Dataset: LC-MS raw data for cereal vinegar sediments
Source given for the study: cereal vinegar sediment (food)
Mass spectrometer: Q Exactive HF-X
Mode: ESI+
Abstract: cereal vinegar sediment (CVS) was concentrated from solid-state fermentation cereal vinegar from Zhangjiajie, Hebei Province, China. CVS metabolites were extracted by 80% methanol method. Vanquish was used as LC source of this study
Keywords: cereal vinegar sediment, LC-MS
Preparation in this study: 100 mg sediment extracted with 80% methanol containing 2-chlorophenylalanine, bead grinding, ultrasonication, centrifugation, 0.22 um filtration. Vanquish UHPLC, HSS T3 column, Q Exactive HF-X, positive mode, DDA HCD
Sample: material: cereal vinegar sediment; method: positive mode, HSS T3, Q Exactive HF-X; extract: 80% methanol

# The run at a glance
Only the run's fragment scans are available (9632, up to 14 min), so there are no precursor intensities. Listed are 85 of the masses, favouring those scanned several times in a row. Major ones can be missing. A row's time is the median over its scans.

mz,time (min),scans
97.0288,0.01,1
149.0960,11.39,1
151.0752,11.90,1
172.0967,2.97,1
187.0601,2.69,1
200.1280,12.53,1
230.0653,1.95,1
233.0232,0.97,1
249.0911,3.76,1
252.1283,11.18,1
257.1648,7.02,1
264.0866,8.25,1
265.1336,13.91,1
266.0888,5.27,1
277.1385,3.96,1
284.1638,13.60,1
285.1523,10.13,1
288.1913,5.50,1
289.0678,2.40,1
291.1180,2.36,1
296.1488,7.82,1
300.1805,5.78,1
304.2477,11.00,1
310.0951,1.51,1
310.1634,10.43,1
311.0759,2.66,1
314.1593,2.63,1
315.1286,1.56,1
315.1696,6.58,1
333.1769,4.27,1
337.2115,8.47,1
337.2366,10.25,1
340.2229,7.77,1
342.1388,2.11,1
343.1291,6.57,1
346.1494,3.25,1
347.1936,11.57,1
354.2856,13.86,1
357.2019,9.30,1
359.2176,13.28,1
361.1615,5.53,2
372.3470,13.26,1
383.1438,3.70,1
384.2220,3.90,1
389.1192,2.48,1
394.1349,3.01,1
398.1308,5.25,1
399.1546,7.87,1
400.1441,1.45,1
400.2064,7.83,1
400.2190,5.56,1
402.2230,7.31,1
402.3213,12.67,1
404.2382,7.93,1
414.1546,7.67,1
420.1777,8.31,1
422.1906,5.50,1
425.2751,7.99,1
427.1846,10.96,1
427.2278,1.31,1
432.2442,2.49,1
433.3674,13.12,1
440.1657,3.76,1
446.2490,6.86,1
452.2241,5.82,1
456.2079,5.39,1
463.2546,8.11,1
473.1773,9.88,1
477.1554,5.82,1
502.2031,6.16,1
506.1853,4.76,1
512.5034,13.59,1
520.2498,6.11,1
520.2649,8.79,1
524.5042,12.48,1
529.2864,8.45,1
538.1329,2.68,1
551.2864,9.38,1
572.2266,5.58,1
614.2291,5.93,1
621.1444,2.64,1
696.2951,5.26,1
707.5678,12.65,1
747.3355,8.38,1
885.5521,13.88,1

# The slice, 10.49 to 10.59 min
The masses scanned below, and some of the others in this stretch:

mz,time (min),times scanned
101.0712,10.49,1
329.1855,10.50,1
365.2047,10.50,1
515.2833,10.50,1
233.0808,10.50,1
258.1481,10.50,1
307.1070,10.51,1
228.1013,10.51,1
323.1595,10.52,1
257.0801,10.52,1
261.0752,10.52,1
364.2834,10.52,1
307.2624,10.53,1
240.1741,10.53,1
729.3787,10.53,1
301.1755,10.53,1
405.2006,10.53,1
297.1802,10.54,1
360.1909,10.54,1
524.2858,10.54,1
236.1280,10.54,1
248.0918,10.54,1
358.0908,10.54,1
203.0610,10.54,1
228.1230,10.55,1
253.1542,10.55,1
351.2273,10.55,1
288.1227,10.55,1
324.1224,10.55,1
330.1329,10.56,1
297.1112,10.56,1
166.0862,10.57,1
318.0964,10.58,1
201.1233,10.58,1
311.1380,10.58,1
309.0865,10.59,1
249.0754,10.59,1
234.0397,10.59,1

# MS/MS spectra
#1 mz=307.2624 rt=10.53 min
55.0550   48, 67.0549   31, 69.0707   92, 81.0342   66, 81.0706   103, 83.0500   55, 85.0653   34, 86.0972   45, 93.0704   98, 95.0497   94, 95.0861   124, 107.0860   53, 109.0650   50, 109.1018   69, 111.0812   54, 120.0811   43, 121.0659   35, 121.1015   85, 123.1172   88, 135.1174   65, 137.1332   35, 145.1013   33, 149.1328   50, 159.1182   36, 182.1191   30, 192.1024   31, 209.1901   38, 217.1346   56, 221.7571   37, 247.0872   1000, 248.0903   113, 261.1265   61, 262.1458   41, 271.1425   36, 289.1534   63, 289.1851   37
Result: Peaks explained: 95.0861 C7H11+, 93.0704 C7H9+, 81.0706 C6H9+. C20H35O2+; most likely C20H34O2 as [M+H]+. No structure assigned.

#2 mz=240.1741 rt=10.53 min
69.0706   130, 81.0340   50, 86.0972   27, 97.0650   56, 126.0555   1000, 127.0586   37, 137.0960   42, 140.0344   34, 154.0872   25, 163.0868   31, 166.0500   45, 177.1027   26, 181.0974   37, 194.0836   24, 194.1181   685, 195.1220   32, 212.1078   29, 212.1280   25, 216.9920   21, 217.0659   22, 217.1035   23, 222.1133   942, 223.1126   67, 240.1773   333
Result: Fragments with one fitting formula: 69.0706 C5H9+. Formula: undetermined. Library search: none.

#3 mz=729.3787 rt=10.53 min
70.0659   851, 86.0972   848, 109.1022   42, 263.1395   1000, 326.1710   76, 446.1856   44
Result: Fragments with one fitting formula: 86.0972 C5H12N+, 70.0659 C4H8N+. Formula: undetermined. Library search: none.

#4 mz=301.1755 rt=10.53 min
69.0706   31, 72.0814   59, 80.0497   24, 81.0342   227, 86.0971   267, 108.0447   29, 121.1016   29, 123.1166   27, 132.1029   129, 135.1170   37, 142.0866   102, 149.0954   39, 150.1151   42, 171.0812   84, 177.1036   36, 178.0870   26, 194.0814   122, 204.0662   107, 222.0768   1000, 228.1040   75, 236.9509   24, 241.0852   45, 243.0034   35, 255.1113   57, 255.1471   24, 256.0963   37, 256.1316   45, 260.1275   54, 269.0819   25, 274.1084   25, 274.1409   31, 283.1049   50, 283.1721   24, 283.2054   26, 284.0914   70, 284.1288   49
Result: Best ion formula, uncertain: C14H25N2O5+. This spectrum alone may not be enough to confirm it.

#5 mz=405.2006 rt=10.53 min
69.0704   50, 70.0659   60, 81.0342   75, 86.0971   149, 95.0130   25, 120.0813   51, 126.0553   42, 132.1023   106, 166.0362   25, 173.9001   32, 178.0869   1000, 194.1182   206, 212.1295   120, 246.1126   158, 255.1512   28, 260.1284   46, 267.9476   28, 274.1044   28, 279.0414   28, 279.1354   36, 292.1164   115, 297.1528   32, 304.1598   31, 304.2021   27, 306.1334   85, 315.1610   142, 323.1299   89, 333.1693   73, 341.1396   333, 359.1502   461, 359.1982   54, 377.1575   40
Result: Fragments with one fitting formula: 132.1023 C6H14NO2+, 120.0813 C8H10N+, 86.0971 C5H12N+, 81.0342 C5H5O+, 70.0659 C4H8N+. Formula: undetermined. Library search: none.

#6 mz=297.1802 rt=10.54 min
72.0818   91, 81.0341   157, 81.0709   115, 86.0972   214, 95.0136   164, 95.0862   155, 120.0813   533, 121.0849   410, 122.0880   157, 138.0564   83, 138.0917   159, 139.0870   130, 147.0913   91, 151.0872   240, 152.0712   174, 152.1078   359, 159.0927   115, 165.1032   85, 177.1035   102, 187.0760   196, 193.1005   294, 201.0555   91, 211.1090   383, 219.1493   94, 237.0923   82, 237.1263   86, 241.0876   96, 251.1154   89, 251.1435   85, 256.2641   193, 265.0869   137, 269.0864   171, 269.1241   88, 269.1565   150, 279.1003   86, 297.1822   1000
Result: Best ion formula, uncertain: C15H25N2O4+. A better scan would help confirm this. Estimated probability 0.66.

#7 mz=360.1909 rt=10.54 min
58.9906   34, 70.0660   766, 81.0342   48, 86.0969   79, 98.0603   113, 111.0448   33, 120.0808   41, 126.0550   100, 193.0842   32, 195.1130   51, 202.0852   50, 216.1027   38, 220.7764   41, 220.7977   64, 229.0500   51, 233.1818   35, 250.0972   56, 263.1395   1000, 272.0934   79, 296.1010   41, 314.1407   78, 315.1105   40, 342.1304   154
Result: Assigned ions: 272.0934 C15H14NO4+, 263.1395 C14H19N2O3+, 126.0550 C6H8NO2+, 98.0603 C5H8NO+, 86.0969 C5H12N+, 70.0660 C4H8N+. C19H26N3O4+; most likely C19H25N3O4 as [M+H]+. No structure assigned. Estimated probability 0.95. Likely class: Polypeptides.
Possible structures for C19H25N3O4 [M+H]+ (probability):
  0.46 Pro-Pro-Phe, O=C(O)C(Cc1ccccc1)NC(=O)C1CCCN1C(=O)C1CCCN1
  0.54 other

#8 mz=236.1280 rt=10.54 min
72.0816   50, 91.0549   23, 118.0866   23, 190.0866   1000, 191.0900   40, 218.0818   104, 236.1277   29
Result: Fragment formulas: 190.0866 C11H12NO2+, 72.0816 C4H10N+. Best ion formula, uncertain: C13H18NO3+. Estimated probability 0.88.

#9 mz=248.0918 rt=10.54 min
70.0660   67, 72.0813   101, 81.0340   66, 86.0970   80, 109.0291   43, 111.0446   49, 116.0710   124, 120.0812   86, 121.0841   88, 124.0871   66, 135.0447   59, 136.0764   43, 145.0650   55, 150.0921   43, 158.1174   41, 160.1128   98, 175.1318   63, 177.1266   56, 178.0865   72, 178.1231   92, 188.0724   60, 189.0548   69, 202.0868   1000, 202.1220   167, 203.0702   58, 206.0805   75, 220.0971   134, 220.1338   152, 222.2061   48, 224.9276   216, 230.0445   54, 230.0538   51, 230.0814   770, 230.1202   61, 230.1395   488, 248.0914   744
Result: Mass differences fit H2O to 230.0814, CO to 220.0971, CH2O2 to 202.0868. Fragments with one fitting formula: 160.1128 C11H14N+, 124.0871 C6H10N3+, 120.0812 C8H10N+, 116.0710 C5H10NO2+, 86.0970 C5H12N+. Formula: undetermined. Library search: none.

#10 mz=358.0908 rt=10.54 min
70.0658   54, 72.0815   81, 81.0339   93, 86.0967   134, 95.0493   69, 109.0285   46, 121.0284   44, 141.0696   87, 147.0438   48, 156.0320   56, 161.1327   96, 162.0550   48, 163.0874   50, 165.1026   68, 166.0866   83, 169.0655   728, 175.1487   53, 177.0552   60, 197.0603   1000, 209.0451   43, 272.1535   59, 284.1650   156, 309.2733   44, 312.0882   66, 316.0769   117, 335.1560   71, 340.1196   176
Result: Fragments with one fitting formula: 165.1026 C9H13N2O+, 95.0493 C6H7O+, 86.0967 C5H12N+, 81.0339 C5H5O+, 72.0815 C4H10N+. Candidate ion formulas, none certain: C18H16NO7+, score 0.20; C12H17N5O6P+, score 0.18. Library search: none.

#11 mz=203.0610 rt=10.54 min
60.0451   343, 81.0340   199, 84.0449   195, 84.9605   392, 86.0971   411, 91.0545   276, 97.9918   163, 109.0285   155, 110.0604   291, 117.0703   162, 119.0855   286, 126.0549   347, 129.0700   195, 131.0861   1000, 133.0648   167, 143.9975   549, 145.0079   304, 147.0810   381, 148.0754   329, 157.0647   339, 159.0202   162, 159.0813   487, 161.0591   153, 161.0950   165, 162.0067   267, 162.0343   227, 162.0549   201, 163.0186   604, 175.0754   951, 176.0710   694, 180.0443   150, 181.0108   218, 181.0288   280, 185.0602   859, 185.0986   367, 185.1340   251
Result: Fragments with one fitting formula: 129.0700 C10H9+, 110.0604 C6H8NO+, 91.0545 C7H7+, 84.0449 C4H6NO+, 60.0451 C2H6NO+. Formula: undetermined. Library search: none.

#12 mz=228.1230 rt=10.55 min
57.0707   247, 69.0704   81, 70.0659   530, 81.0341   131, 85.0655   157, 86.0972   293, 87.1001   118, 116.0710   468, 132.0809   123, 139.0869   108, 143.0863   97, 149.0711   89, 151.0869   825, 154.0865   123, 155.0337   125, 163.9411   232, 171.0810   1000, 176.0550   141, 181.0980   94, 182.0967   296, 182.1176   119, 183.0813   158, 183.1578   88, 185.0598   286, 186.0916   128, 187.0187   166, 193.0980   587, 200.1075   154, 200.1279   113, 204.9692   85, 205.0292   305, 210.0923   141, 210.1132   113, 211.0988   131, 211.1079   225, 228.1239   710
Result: Mass differences fit H2O to 210.1132, CH2O2 to 182.1176. Assigned ions: 116.0710 C5H10NO2+, 86.0972 C5H12N+, 85.0655 C5H9O+, 81.0341 C5H5O+, 70.0659 C4H8N+, 57.0707 C4H9+. The ion is C11H18NO4+.

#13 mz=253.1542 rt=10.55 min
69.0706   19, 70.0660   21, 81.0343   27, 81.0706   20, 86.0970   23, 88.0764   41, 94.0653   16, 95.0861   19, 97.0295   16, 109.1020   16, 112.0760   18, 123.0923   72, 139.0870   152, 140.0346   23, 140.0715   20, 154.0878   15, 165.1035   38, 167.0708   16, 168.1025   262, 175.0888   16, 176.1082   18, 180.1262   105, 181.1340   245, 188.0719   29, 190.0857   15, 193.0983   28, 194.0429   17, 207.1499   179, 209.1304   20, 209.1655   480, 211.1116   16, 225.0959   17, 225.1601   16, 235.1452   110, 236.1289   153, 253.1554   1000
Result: Assigned product ions: 209.1655 C12H21N2O+, 207.1499 C12H19N2O+, 181.1340 C10H17N2O+, 168.1025 C9H14NO2+. Best ion formula, uncertain: C13H21N2O3+. Estimated probability 0.84.

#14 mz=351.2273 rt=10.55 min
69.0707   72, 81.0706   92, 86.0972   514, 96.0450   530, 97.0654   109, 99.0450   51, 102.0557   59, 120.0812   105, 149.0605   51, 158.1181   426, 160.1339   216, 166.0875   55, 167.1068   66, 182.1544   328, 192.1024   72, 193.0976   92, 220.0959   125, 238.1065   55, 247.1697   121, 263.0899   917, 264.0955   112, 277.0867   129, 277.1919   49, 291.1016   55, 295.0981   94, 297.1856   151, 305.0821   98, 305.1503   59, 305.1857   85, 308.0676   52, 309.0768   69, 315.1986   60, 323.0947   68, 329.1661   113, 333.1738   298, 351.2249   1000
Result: Elutes with scan 1, and together they fit one molecule, C20H34O2, as [M+H]+ there and [M+2Na-H]+ here. Going by this scan only: Fragments with one fitting formula: 160.1339 C8H18NO2+, 158.1181 C8H16NO2+, 97.0654 C6H9O+, 96.0450 C5H6NO+, 86.0972 C5H12N+. Formula: undetermined. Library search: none.

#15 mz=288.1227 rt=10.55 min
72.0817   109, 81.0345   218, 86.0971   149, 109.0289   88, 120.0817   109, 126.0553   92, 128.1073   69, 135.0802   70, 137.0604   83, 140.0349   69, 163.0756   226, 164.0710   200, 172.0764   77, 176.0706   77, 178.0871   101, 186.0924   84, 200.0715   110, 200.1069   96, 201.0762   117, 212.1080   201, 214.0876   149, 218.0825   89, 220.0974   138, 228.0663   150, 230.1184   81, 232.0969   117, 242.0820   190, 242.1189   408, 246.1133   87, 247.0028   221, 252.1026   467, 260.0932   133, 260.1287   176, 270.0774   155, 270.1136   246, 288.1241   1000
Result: Assigned product ions: 270.1136 C16H16NO3+, 252.1026 C16H14NO2+, 242.1189 C15H16NO2+, 212.1080 C14H14NO+, 163.0756 C10H11O2+, 81.0345 C5H5O+. The ion is C16H18NO4+. Estimated probability 1.00.

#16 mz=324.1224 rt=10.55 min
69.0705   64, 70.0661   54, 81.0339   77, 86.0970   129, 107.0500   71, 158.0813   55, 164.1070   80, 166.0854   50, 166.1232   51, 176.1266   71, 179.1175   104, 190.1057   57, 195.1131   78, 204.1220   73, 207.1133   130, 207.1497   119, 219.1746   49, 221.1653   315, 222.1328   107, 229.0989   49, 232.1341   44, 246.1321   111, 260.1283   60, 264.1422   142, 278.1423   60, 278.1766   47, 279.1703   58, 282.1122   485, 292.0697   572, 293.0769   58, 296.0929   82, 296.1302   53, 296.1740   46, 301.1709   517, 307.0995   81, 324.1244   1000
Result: Mass differences fit C2H4 to 296.0929, C2H2O to 282.1122. Fragments with one fitting formula: 166.1232 C10H16NO+, 107.0500 C7H7O+, 86.0970 C5H12N+, 81.0339 C5H5O+, 69.0705 C5H9+. Formula: undetermined. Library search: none.

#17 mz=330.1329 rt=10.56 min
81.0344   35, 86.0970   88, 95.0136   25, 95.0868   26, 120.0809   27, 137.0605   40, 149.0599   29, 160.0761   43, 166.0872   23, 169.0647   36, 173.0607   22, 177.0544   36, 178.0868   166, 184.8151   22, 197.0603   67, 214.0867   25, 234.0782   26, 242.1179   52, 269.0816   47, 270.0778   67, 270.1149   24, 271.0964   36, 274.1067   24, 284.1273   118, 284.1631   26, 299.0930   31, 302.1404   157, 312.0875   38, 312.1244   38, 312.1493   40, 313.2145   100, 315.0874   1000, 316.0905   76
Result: Mass differences fit CO to 302.1404. Fragments with one fitting formula: 86.0970 C5H12N+. Formula: undetermined. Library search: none.

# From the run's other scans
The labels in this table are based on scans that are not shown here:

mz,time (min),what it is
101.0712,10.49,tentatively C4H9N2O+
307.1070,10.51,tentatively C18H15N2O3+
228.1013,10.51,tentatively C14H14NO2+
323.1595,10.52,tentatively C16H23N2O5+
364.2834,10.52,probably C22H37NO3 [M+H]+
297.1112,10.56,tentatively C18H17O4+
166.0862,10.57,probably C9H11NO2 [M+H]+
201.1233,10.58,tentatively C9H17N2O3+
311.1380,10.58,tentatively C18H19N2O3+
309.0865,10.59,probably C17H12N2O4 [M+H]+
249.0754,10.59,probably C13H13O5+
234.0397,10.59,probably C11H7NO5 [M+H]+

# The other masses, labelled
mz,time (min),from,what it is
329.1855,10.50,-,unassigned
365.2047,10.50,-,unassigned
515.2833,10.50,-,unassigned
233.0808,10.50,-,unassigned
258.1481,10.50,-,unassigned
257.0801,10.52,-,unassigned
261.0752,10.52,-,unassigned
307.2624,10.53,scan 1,probably C20H34O2 [M+H]+
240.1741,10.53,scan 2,unassigned
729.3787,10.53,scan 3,unassigned
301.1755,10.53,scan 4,tentatively C14H25N2O5+
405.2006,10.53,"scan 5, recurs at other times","unassigned (perhaps background, or a peak's tail)"
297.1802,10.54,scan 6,tentatively C15H25N2O4+
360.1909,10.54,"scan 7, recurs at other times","probably C19H25N3O4 [M+H]+ (perhaps background, or a peak's tail)"
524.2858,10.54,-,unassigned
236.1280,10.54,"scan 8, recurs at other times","tentatively C13H18NO3+ (perhaps background, or a peak's tail)"
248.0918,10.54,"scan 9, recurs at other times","unassigned (perhaps background, or a peak's tail)"
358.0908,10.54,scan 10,unassigned
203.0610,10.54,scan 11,unassigned
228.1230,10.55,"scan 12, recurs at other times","probably C11H18NO4+ (perhaps background, or a peak's tail)"
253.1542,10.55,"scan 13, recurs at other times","tentatively C13H21N2O3+ (perhaps background, or a peak's tail)"
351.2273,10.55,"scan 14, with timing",probably [M+2Na-H]+ of the molecule that gives 307.2624 (C20H34O2)
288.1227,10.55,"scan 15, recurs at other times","C16H18NO4+ (perhaps background, or a peak's tail)"
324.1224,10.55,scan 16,unassigned
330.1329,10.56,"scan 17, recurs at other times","unassigned (perhaps background, or a peak's tail)"
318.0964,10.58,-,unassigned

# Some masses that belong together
- At 10.53 min, 2 masses probably come from one molecule, C20H34O2: 307.2624 [M+H]+ and 351.2273 [M+2Na-H]+.